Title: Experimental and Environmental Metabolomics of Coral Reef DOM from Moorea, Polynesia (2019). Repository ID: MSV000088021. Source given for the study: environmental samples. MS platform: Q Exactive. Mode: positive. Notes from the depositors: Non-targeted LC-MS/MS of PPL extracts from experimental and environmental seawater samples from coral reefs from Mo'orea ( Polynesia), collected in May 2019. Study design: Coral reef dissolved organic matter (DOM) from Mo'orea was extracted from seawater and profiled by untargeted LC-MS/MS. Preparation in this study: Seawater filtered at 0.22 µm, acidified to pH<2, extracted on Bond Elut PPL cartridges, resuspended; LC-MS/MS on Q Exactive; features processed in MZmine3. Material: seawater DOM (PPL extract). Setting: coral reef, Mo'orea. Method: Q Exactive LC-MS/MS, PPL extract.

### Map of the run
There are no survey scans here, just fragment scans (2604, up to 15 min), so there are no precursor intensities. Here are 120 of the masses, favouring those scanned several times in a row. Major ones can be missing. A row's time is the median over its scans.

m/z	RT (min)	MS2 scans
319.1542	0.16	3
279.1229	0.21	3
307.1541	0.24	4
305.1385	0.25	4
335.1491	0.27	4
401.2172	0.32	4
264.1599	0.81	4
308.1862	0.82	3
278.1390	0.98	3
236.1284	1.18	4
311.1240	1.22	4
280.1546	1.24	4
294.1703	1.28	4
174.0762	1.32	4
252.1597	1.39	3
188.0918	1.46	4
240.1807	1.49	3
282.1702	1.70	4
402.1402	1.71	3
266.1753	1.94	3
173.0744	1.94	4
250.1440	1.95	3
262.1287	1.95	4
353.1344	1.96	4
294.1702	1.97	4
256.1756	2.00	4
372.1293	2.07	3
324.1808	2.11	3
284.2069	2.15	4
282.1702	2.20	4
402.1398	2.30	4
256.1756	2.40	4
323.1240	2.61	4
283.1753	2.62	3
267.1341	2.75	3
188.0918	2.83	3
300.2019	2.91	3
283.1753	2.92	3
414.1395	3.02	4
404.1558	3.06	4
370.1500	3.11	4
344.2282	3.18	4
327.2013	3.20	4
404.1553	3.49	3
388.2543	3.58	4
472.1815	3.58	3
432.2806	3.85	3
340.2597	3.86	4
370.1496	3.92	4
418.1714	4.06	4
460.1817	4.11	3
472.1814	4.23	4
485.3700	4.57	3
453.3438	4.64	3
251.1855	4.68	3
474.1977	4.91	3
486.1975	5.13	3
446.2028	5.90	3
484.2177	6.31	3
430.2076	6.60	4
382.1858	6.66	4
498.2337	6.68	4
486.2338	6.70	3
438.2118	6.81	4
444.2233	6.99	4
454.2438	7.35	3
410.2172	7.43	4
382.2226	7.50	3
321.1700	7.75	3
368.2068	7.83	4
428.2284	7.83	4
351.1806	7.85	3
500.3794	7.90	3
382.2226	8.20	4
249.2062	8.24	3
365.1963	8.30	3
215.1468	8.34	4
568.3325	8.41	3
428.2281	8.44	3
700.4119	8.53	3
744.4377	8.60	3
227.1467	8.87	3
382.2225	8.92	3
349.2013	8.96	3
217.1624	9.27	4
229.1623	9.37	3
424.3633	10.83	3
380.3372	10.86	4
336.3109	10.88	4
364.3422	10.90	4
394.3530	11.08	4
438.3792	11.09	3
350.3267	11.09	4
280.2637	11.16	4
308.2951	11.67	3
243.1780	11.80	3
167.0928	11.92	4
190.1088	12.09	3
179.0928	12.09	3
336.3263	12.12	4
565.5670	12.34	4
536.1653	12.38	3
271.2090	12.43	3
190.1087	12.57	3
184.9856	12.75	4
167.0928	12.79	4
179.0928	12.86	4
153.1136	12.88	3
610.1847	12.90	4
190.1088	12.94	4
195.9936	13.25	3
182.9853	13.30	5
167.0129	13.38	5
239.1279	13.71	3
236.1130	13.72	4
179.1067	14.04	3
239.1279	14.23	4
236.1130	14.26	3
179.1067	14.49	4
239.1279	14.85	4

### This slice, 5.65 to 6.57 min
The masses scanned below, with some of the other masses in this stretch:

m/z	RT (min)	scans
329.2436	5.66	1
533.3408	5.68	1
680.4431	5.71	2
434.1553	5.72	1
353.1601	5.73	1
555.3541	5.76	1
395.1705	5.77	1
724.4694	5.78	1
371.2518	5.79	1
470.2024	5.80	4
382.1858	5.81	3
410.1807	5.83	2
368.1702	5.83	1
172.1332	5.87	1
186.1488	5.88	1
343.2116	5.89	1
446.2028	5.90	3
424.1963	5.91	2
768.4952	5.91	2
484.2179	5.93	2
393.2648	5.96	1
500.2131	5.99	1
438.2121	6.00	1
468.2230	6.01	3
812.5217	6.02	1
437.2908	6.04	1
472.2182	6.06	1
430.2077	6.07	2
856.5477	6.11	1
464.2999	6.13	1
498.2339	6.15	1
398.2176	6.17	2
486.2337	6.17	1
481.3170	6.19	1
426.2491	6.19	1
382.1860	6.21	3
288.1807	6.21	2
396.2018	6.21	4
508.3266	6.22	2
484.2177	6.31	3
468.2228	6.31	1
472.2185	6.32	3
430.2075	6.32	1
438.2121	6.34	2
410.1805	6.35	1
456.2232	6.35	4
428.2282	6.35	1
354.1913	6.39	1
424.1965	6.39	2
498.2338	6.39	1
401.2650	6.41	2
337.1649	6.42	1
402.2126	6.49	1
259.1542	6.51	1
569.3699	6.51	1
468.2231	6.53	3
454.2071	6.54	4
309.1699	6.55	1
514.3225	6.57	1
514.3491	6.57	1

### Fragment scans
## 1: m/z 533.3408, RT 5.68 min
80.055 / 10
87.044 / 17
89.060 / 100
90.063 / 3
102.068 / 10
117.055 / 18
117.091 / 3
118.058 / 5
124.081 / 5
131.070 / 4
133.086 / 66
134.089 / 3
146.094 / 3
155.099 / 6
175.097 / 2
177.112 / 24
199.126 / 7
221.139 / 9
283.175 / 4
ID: Small ions: 133.086 C6H13O3+, 117.055 C5H9O3+, 89.060 C4H9O2+, 87.044 C4H7O2+. Commonly read as 133.086 (polyethylene glycol unit), 89.060 (polyethylene glycol unit), though other structures fit.

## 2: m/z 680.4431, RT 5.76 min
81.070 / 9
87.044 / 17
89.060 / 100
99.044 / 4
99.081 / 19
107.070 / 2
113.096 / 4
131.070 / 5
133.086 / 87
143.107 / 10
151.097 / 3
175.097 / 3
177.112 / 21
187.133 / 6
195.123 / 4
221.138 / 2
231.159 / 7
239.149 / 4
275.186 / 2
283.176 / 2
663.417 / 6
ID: Tentatively OCCOCCOCCOCCOCCOCCOCCCCOCCOCCOCCOCCOCCOCCOCCO or a related isomer (C30H62O15, [M+NH4]+). (p = 0.52). Likely class: Organooxygen compounds.
Assigned peaks:
  81.070: C6H9+
  87.044: C4H7O2+
  89.060: C4H9O2+
  99.081: C6H11O+
  113.096: C7H13O+
  131.070: C6H11O3+
  133.086: C6H13O3+
  143.107: C8H15O2+
  177.112: C8H17O4+
  187.133: C10H19O3+
  195.123: C8H19O5+
  231.159: C12H23O4+
  663.417: C30H63O15+ loss of NH3

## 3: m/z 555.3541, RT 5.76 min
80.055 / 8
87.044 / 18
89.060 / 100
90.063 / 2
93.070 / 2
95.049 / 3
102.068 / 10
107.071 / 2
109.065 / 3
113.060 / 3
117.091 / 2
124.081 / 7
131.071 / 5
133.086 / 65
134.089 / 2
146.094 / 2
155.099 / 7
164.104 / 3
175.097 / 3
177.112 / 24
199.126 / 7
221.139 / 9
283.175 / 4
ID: Ranked ion formulas (unconfirmed): C30H51O9+ 0.20. Small ions: 133.086 C6H13O3+, 89.060 C4H9O2+, 87.044 C4H7O2+. Commonly read as 133.086 (polyethylene glycol unit), 89.060 (polyethylene glycol unit), though other structures fit.

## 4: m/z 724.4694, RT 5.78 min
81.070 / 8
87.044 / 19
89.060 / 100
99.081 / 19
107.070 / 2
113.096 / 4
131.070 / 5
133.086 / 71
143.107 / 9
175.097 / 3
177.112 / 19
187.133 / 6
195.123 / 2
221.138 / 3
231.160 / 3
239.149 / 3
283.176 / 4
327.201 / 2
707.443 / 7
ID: Ion formula probably C32H70NO16+. (p = 0.59).
Candidates for C32H66O16 [M+NH4]+, with the chance of each:
  OCCOCCOCCOCCOCCOCCOCCOCCCCOCCOCCOCCOCCOCCOCCOCCO (in silico), p=0.11
  CCOCCOCCOCCOCCOCCOCCOCCOCCOCCOCCOCCOCCOCCOCCOCCO, p=0.04
  something else, p=0.85
Assigned peaks:
  81.070: C6H9+
  87.044: C4H7O2+
  89.060: C4H9O2+
  99.081: C6H11O+
  131.070: C6H11O3+
  133.086: C6H13O3+
  143.107: C8H15O2+
  177.112: C8H17O4+
  187.133: C10H19O3+
  283.176: C12H27O7+
  707.443: C32H67O16+ loss of NH3

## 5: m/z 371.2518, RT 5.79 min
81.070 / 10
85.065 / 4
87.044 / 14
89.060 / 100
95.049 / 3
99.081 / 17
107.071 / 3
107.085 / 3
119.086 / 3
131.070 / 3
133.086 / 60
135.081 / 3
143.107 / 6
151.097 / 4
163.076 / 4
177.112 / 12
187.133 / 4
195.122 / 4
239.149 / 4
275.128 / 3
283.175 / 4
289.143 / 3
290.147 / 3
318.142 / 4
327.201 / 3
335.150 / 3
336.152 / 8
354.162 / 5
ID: Small ions: 143.107 C8H15O2+, 133.086 C6H13O3+, 99.081 C6H11O+, 89.060 C4H9O2+, 87.044 C4H7O2+, 81.070 C6H9+. Commonly read as 133.086 (polyethylene glycol unit), 89.060 (polyethylene glycol unit), though other structures fit.

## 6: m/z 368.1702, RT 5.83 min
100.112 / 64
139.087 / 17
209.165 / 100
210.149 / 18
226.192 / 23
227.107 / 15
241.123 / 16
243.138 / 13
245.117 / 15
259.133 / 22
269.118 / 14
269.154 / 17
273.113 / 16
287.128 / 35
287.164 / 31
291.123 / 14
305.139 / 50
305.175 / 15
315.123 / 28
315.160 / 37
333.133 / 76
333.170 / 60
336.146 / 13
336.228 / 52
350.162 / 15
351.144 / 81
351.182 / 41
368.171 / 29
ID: Composition C18H26NO7+; not identified further. (p = 0.99).
Assigned peaks:
  210.149: C12H20NO2+
  227.107: C15H15O2+
  241.123: C16H17O2+
  243.138: C16H19O2+
  245.117: C15H17O3+
  259.133: C16H19O3+
  269.118: C17H17O3+
  273.113: C16H17O4+
  287.128: C17H19O4+
  291.123: C16H19O5+ loss of C2H7NO2
  305.139: C17H21O5+ loss of CH5NO2
  315.123: C18H19O5+ loss of 2 H2O + NH3
  333.133: C18H21O6+ loss of H2O + NH3
  336.146: C17H22NO6+ loss of CH4O
  351.144: C18H23O7+ loss of NH3
  368.171: C18H26NO7+ precursor

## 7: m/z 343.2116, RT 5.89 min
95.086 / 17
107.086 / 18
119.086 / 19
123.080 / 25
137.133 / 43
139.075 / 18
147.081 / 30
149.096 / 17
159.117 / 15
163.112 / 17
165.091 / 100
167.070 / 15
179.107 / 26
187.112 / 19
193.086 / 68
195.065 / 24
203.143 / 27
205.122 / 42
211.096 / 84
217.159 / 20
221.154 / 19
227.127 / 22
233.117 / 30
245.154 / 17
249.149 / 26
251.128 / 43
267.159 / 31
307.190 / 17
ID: C18H31O6+; most likely C18H30O6 as [M+H]+. No structure assigned. (p = 0.80).
Assigned peaks:
  95.086: C7H11+
  107.086: C8H11+
  119.086: C9H11+
  123.080: C8H11O+
  137.133: C10H17+
  139.075: C8H11O2+
  147.081: C10H11O+
  149.096: C10H13O+
  159.117: C12H15+
  163.112: C11H15O+
  165.091: C10H13O2+
  167.070: C9H11O3+
  179.107: C11H15O2+
  187.112: C13H15O+
  211.096: C11H15O4+
  217.159: C15H21O+
  221.154: C14H21O2+
  227.127: C12H19O4+
  245.154: C16H21O2+
  249.149: C15H21O3+
  267.159: C15H23O4+ loss of C3H8O2
  307.190: C18H27O4+ loss of 2 H2O

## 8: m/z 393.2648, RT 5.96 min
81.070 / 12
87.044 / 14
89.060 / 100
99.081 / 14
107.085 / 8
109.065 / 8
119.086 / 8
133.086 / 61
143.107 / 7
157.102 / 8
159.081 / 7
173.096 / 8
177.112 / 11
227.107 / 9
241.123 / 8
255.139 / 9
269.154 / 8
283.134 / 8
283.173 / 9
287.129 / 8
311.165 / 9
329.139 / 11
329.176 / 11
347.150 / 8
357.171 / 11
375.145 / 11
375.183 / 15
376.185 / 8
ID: Ion formula probably C23H37O5+. (p = 0.70).
Assigned peaks:
  81.070: C6H9+
  87.044: C4H7O2+
  99.081: C6H11O+
  107.085: C8H11+
  109.065: C7H9O+
  119.086: C9H11+
  143.107: C8H15O2+
  157.102: C12H13+
  159.081: C11H11O+
  173.096: C12H13O+

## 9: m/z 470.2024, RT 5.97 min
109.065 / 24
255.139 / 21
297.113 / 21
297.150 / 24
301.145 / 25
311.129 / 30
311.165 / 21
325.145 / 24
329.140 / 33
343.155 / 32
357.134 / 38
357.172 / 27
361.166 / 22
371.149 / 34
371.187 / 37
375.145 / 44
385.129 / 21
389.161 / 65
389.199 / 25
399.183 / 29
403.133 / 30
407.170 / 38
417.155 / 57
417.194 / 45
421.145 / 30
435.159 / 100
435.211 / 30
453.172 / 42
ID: C22H32NO10+; most likely C22H28O10 as [M+NH4]+. No structure assigned. (p = 0.96).
Assigned peaks:
  109.065: C7H9O+
  255.139: C17H19O2+
  297.150: C19H21O3+
  311.129: C19H19O4+
  311.165: C20H23O3+
  329.140: C19H21O5+
  357.134: C20H21O6+
  371.149: C21H23O6+
  375.145: C20H23O7+
  385.129: C21H21O7+
  389.161: C21H25O7+
  407.170: C21H27O8+ loss of CH5NO2
  417.155: C22H25O8+ loss of 2 H2O + NH3

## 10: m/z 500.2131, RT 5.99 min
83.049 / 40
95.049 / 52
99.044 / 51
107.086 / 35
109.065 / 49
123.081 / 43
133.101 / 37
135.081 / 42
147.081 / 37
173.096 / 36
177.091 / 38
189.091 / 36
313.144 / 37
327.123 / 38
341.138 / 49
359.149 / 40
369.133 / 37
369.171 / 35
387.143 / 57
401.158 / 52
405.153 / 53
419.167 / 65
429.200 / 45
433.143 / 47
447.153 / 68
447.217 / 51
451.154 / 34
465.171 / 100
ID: Composition C23H34NO11+; not identified further. (p = 0.99).
Assigned peaks:
  83.049: C5H7O+
  95.049: C6H7O+
  99.044: C5H7O2+
  107.086: C8H11+
  109.065: C7H9O+
  123.081: C8H11O+
  133.101: C10H13+
  135.081: C9H11O+
  147.081: C10H11O+
  173.096: C12H13O+
  177.091: C11H13O2+
  189.091: C12H13O2+
  341.138: C20H21O5+
  359.149: C20H23O6+
  369.133: C21H21O6+
  369.171: C22H25O5+
  387.143: C21H23O7+
  429.200: C20H31NO9+•

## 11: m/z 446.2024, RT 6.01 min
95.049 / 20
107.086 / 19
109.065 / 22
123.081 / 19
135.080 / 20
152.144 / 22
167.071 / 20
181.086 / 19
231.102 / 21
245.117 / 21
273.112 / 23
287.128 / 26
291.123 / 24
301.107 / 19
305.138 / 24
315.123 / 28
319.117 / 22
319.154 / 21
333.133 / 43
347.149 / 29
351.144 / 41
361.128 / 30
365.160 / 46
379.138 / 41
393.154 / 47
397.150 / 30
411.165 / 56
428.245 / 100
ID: Composition C20H32NO10+; not identified further. (p = 0.97).
Assigned peaks:
  95.049: C6H7O+
  107.086: C8H11+
  109.065: C7H9O+
  123.081: C8H11O+
  135.080: C9H11O+
  152.144: C10H18N+
  167.071: C9H11O3+
  181.086: C10H13O3+
  231.102: C14H15O3+
  245.117: C15H17O3+
  287.128: C17H19O4+
  301.107: C17H17O5+
  305.138: C17H21O5+
  315.123: C18H19O5+
  319.117: C17H19O6+
  319.154: C18H23O5+
  333.133: C18H21O6+
  347.149: C19H23O6+
  351.144: C18H23O7+
  361.128: C19H21O7+
  365.160: C19H25O7+
  379.138: C19H23O8+
  393.154: C20H25O8+ loss of 2 H2O + NH3
  397.150: C19H25O9+
  411.165: C20H27O9+ loss of H2O + NH3

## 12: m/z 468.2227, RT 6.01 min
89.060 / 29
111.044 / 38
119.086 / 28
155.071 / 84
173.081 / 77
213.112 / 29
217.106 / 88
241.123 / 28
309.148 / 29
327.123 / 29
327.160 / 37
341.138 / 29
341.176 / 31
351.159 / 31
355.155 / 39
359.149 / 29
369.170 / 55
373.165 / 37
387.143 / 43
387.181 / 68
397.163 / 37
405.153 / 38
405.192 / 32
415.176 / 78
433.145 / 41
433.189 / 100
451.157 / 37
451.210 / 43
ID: C23H34NO9+; most likely C23H30O9 as [M+NH4]+. No structure assigned. (p = 0.93).
Assigned peaks:
  89.060: C4H9O2+
  111.044: C6H7O2+
  119.086: C9H11+
  155.071: C8H11O3+
  173.081: C8H13O4+
  213.112: C11H17O4+
  241.123: C16H17O2+
  309.148: C20H21O3+
  327.160: C20H23O4+
  341.138: C20H21O5+
  341.176: C21H25O4+
  351.159: C22H23O4+
  355.155: C21H23O5+
  359.149: C20H23O6+
  369.170: C22H25O5+
  373.165: C21H25O6+
  387.181: C22H27O6+
  405.192: C22H29O7+ loss of CH5NO2
  415.176: C23H27O7+ loss of 2 H2O + NH3

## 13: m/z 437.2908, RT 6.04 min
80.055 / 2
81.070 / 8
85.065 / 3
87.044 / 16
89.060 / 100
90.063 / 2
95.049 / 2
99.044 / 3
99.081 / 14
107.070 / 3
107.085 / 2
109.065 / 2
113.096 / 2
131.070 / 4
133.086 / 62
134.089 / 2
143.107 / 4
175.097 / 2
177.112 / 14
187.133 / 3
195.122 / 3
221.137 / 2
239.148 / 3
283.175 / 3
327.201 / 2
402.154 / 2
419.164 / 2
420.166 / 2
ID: Ranked ion formulas (unconfirmed): C25H41O6+ 0.20. Small ions: 133.086 C6H13O3+, 99.081 C6H11O+, 89.060 C4H9O2+, 87.044 C4H7O2+, 81.070 C6H9+. Commonly read as 133.086 (polyethylene glycol unit), 89.060 (polyethylene glycol unit), though other structures fit.

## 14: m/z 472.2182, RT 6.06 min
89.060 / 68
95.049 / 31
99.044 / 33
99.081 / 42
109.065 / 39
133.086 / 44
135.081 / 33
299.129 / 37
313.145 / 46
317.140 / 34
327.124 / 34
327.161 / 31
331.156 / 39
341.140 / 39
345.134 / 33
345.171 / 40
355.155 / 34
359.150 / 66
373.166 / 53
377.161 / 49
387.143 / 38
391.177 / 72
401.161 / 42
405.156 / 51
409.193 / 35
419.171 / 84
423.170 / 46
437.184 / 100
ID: C22H34NO10+; most likely C22H30O10 as [M+NH4]+. No structure assigned. (p = 0.98).
Assigned peaks:
  89.060: C4H9O2+
  95.049: C6H7O+
  99.044: C5H7O2+
  99.081: C6H11O+
  109.065: C7H9O+
  133.086: C6H13O3+
  135.081: C9H11O+
  327.124: C19H19O5+
  341.140: C20H21O5+
  345.134: C19H21O6+
  355.155: C21H23O5+
  359.150: C20H23O6+
  387.143: C21H23O7+
  401.161: C22H25O7+
  405.156: C21H25O8+
  419.171: C22H27O8+ loss of 2 H2O + NH3

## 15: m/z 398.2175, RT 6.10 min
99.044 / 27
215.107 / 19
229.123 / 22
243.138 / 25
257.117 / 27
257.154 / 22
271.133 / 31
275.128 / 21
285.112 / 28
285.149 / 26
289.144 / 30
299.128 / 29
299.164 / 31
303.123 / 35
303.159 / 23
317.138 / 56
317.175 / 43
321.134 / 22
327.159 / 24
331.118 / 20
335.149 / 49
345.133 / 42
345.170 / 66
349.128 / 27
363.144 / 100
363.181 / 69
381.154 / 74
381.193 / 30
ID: C20H32NO7+; most likely C20H28O7 as [M+NH4]+. No structure assigned. (p = 0.99).
Assigned peaks:
  99.044: C5H7O2+
  215.107: C14H15O2+
  257.154: C17H21O2+
  271.133: C17H19O3+
  285.112: C17H17O4+
  285.149: C18H21O3+
  289.144: C17H21O4+
  299.128: C18H19O4+
  299.164: C19H23O3+
  303.123: C17H19O5+
  303.159: C18H23O4+
  317.138: C18H21O5+
  317.175: C19H25O4+
  321.134: C17H21O6+
  327.159: C20H23O4+
  335.149: C18H23O6+
  345.170: C20H25O5+ loss of 2 H2O + NH3
  363.181: C20H27O6+ loss of H2O + NH3

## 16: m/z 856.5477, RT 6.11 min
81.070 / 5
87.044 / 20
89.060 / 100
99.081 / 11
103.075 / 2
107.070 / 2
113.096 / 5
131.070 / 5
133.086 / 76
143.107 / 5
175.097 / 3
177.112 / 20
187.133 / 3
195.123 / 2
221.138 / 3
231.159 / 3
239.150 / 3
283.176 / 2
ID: Ion formula probably C38H82NO19+. (p = 0.66). Likely class: Organooxygen compounds.
Candidates for C38H78O19 [M+NH4]+, with the chance of each:
  CCC(CO)(COCCOCCOCCOCCOCCOCCOCCOCCO)COCCOCCOCCOCCOCCOCCOCCOCCO (in silico), p=0.08
  OCCOCCOCCOCCOCCOCCOCCOCCOCCCCOCCOCCOCCOCCOCCOCCOCCOCCOCCO, p=0.04
  something else, p=0.88
Assigned peaks:
  81.070: C6H9+
  87.044: C4H7O2+
  89.060: C4H9O2+
  99.081: C6H11O+
  113.096: C7H13O+
  131.070: C6H11O3+
  133.086: C6H13O3+
  143.107: C8H15O2+
  177.112: C8H17O4+

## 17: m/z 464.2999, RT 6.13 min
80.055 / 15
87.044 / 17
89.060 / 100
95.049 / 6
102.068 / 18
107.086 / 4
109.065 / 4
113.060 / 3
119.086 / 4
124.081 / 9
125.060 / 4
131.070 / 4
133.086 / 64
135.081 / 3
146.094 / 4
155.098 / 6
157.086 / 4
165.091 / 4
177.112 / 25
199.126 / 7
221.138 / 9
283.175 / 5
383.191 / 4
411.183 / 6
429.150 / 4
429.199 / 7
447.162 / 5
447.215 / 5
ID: Ranked ion formulas (unconfirmed): C26H42NO6+ 0.08. Small ions: 133.086 C6H13O3+, 95.049 C6H7O+, 89.060 C4H9O2+, 87.044 C4H7O2+. Commonly read as 133.086 (polyethylene glycol unit), 89.060 (polyethylene glycol unit), though other structures fit.

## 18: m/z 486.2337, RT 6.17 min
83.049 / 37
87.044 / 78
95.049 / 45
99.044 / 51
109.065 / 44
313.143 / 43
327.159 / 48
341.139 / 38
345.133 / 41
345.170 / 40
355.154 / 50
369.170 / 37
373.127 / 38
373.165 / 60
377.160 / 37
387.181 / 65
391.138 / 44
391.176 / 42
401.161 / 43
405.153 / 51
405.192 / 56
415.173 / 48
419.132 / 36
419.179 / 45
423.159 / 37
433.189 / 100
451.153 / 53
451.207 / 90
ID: Composition C23H36NO10+; not identified further. (p = 0.99).
Assigned peaks:
  83.049: C5H7O+
  87.044: C4H7O2+
  95.049: C6H7O+
  99.044: C5H7O2+
  109.065: C7H9O+
  327.159: C20H23O4+
  341.139: C20H21O5+
  345.170: C20H25O5+
  355.154: C21H23O5+
  369.170: C22H25O5+
  373.165: C21H25O6+
  377.160: C20H25O7+
  387.181: C22H27O6+
  391.138: C20H23O8+
  391.176: C21H27O7+
  405.192: C22H29O7+
  419.179: C18H29NO10+•

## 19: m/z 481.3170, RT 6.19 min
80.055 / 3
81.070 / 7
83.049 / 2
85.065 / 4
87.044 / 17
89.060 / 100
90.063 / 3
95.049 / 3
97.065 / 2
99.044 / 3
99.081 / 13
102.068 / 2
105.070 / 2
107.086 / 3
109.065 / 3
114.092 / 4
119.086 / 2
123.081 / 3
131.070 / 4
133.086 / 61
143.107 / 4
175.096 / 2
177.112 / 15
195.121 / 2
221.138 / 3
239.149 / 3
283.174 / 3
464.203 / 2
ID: Ranked ion formulas (unconfirmed): C27H45O7+ 0.37. Small ions: 133.086 C6H13O3+, 99.081 C6H11O+, 89.060 C4H9O2+, 87.044 C4H7O2+, 81.070 C6H9+. Commonly read as 133.086 (polyethylene glycol unit), 89.060 (polyethylene glycol unit), though other structures fit.

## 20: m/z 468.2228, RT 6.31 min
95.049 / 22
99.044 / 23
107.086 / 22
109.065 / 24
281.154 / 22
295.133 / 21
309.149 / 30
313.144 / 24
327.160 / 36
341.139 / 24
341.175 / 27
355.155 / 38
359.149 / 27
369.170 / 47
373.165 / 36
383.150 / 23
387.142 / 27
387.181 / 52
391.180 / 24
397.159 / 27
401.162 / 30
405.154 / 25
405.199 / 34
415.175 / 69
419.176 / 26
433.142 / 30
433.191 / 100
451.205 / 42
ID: Composition C23H34NO9+; not identified further. (p = 0.99).
Assigned peaks:
  95.049: C6H7O+
  99.044: C5H7O2+
  107.086: C8H11+
  109.065: C7H9O+
  309.149: C20H21O3+
  327.160: C20H23O4+
  341.139: C20H21O5+
  341.175: C21H25O4+
  355.155: C21H23O5+
  359.149: C20H23O6+
  369.170: C22H25O5+
  373.165: C21H25O6+
  383.150: C22H23O6+
  387.181: C22H27O6+
  405.154: C21H25O8+
  405.199: C18H31NO9+•
  415.175: C23H27O7+ loss of 2 H2O + NH3

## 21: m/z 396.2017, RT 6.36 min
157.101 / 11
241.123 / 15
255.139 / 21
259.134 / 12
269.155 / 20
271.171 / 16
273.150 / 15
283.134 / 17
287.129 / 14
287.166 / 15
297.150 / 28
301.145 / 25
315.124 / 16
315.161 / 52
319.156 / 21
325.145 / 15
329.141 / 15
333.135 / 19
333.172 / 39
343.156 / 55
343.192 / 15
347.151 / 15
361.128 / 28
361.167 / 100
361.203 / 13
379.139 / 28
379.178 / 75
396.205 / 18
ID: Composition C20H30NO7+; not identified further. A better scan would help confirm this.

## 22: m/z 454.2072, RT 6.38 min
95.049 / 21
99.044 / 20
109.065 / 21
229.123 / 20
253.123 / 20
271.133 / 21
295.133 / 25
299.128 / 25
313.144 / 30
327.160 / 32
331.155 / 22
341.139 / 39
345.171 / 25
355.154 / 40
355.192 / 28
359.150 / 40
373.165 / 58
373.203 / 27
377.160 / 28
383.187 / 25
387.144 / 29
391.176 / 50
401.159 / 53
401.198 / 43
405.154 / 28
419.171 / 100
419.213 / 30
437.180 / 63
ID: C22H32NO9+; most likely C22H28O9 as [M+NH4]+. No structure assigned. A better scan would help confirm this. (p = 0.92).
Assigned peaks:
  95.049: C6H7O+
  99.044: C5H7O2+
  109.065: C7H9O+
  229.123: C15H17O2+
  271.133: C17H19O3+
  295.133: C19H19O3+
  313.144: C19H21O4+
  327.160: C20H23O4+
  331.155: C19H23O5+
  341.139: C20H21O5+
  345.171: C20H25O5+
  355.154: C21H23O5+
  359.150: C20H23O6+
  373.165: C21H25O6+
  377.160: C20H25O7+ loss of C2H7NO2
  387.144: C21H23O7+
  391.176: C21H27O7+ loss of CH5NO2
  401.159: C22H25O7+ loss of 2 H2O + NH3
  405.154: C21H25O8+
  419.171: C22H27O8+ loss of H2O + NH3
  437.180: C22H29O9+ loss of NH3

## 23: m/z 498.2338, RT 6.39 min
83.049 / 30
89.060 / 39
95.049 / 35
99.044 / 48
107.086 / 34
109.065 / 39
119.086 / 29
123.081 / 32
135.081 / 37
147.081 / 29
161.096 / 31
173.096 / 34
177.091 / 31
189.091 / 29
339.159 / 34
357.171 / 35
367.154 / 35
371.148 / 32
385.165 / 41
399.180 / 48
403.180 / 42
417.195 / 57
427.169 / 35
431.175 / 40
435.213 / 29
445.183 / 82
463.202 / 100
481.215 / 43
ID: C24H36NO10+; most likely C24H32O10 as [M+NH4]+. No structure assigned. (p = 0.97).
Assigned peaks:
  83.049: C5H7O+
  89.060: C4H9O2+
  95.049: C6H7O+
  99.044: C5H7O2+
  107.086: C8H11+
  109.065: C7H9O+
  119.086: C9H11+
  123.081: C8H11O+
  135.081: C9H11O+
  147.081: C10H11O+
  161.096: C11H13O+
  173.096: C12H13O+
  177.091: C11H13O2+
  189.091: C12H13O2+
  339.159: C21H23O4+
  357.171: C21H25O5+
  367.154: C22H23O5+
  371.148: C21H23O6+
  385.165: C22H25O6+
  399.180: C23H27O6+

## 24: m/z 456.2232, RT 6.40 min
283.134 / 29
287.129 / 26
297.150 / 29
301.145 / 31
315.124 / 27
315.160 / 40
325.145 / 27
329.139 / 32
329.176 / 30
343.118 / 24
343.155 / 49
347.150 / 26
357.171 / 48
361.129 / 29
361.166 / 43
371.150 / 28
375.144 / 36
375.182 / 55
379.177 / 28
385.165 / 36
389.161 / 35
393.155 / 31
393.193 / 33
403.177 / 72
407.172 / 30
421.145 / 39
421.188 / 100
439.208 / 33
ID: C22H34NO9+; most likely C22H30O9 as [M+NH4]+. No structure assigned.

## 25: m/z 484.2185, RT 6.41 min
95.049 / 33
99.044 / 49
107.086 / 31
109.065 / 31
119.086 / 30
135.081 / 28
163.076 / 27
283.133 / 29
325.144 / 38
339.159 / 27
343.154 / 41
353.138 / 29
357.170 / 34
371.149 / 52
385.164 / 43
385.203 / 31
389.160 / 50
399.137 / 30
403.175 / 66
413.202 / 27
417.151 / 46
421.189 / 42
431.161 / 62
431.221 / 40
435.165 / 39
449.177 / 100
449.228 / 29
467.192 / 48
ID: C23H34NO10+; most likely C23H30O10 as [M+NH4]+. No structure assigned. (p = 0.95).
Assigned peaks:
  95.049: C6H7O+
  99.044: C5H7O2+
  107.086: C8H11+
  109.065: C7H9O+
  119.086: C9H11+
  135.081: C9H11O+
  163.076: C10H11O2+
  325.144: C20H21O4+
  339.159: C21H23O4+
  343.154: C20H23O5+
  353.138: C21H21O5+
  357.170: C21H25O5+
  371.149: C21H23O6+
  385.164: C22H25O6+
  389.160: C21H25O7+
  403.175: C22H27O7+
  435.165: C22H27O9+
  467.192: C23H31O10+ loss of NH3

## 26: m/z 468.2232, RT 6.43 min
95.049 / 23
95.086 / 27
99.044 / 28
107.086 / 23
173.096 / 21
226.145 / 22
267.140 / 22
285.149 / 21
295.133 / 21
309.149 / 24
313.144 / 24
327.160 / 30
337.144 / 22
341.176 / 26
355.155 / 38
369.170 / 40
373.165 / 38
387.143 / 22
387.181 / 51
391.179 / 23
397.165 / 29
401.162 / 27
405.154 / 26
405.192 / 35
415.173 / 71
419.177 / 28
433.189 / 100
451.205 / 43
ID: C23H34NO9+; most likely C23H30O9 as [M+NH4]+. No structure assigned. (p = 0.94).
Assigned peaks:
  95.049: C6H7O+
  95.086: C7H11+
  99.044: C5H7O2+
  107.086: C8H11+
  173.096: C12H13O+
  285.149: C18H21O3+
  309.149: C20H21O3+
  327.160: C20H23O4+
  337.144: C21H21O4+
  341.176: C21H25O4+
  355.155: C21H23O5+
  369.170: C22H25O5+
  373.165: C21H25O6+
  387.181: C22H27O6+
  397.165: C23H25O6+
  405.154: C21H25O8+
  405.192: C22H29O7+ loss of CH5NO2

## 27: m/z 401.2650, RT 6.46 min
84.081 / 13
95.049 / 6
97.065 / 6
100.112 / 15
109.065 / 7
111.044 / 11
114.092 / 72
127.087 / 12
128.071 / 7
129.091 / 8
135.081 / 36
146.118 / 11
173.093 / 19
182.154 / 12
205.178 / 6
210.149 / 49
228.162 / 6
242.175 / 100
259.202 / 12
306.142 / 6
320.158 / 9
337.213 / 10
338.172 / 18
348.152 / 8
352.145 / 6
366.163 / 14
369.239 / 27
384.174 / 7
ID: C20H37N2O6+; most likely C20H36N2O6 as [M+H]+. No structure assigned. (p = 0.82).
Assigned peaks:
  84.081: C5H10N+
  95.049: C6H7O+
  97.065: C6H9O+
  100.112: C6H14N+
  109.065: C7H9O+
  111.044: C6H7O2+
  114.092: C6H12NO+
  127.087: C6H11N2O+
  128.071: C6H10NO2+
  129.091: C7H13O2+
  135.081: C9H11O+
  146.118: C7H16NO2+
  173.093: C7H13N2O3+
  182.154: C11H20NO+
  210.149: C12H20NO2+
  242.175: C13H24NO3+
  259.202: C13H27N2O3+
  337.213: C18H29N2O4+
  369.239: C19H33N2O5+ loss of CH4O

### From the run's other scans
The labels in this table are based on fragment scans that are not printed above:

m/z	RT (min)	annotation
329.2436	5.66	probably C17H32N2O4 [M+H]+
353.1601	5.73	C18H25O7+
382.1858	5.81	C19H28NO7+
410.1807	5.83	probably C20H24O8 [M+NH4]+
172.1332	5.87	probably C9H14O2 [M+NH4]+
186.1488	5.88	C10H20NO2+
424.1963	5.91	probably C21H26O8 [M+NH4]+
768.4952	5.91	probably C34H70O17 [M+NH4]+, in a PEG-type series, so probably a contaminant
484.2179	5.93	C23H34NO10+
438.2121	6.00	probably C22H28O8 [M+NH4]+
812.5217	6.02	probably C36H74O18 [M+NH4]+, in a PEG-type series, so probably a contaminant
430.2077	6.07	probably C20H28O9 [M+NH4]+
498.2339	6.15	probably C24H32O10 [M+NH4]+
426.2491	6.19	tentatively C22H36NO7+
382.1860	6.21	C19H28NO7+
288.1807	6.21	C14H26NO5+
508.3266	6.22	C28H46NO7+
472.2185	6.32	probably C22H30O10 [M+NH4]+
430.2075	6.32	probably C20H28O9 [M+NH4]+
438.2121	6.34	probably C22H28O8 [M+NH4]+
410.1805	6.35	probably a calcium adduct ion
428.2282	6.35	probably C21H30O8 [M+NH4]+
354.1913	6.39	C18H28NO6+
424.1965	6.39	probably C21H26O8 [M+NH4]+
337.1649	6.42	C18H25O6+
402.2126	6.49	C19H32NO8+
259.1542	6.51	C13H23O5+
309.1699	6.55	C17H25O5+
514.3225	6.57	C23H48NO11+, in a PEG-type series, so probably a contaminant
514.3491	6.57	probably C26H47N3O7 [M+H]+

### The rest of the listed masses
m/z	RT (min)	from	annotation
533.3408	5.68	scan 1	unassigned
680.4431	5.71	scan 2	tentatively OCCOCCOCCOCCOCCOCCOCCCCOCCOCCOCCOCCOCCOCCOCCO or an isomer, C30H62O15 [M+NH4]+, usually a lab contaminant
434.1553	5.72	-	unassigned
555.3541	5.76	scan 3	unassigned
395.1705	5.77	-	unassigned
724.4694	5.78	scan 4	tentatively C32H70NO16+, in a PEG-type series, so probably a contaminant
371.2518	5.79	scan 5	unassigned
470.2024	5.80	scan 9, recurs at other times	probably C22H28O10 [M+NH4]+ (perhaps background, or a peak's tail)
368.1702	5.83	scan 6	C18H26NO7+
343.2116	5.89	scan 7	probably C18H30O6 [M+H]+
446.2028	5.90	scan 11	C20H32NO10+
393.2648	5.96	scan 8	tentatively C23H37O5+
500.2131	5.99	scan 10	C23H34NO11+
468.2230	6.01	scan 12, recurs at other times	probably C23H30O9 [M+NH4]+ (perhaps background, or a peak's tail)
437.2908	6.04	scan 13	unassigned
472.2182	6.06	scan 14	probably C22H30O10 [M+NH4]+
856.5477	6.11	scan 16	tentatively C38H82NO19+, in a PEG-type series, so probably a contaminant
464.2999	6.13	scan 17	unassigned
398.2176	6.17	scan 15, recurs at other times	probably C20H28O7 [M+NH4]+ (perhaps background, or a peak's tail)
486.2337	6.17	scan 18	C23H36NO10+
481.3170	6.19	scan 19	unassigned
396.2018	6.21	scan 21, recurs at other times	probably C20H30NO7+ (perhaps background, or a peak's tail)
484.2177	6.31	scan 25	probably C23H30O10 [M+NH4]+
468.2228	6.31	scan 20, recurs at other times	C23H34NO9+ (perhaps background, or a peak's tail)
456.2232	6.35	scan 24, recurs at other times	probably C22H30O9 [M+NH4]+ (perhaps background, or a peak's tail)
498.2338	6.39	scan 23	probably C24H32O10 [M+NH4]+
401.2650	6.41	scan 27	probably C20H36N2O6 [M+H]+
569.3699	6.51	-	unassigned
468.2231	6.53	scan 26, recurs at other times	probably C23H30O9 [M+NH4]+ (perhaps background, or a peak's tail)
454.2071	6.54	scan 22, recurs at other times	probably C22H28O9 [M+NH4]+ (perhaps background, or a peak's tail)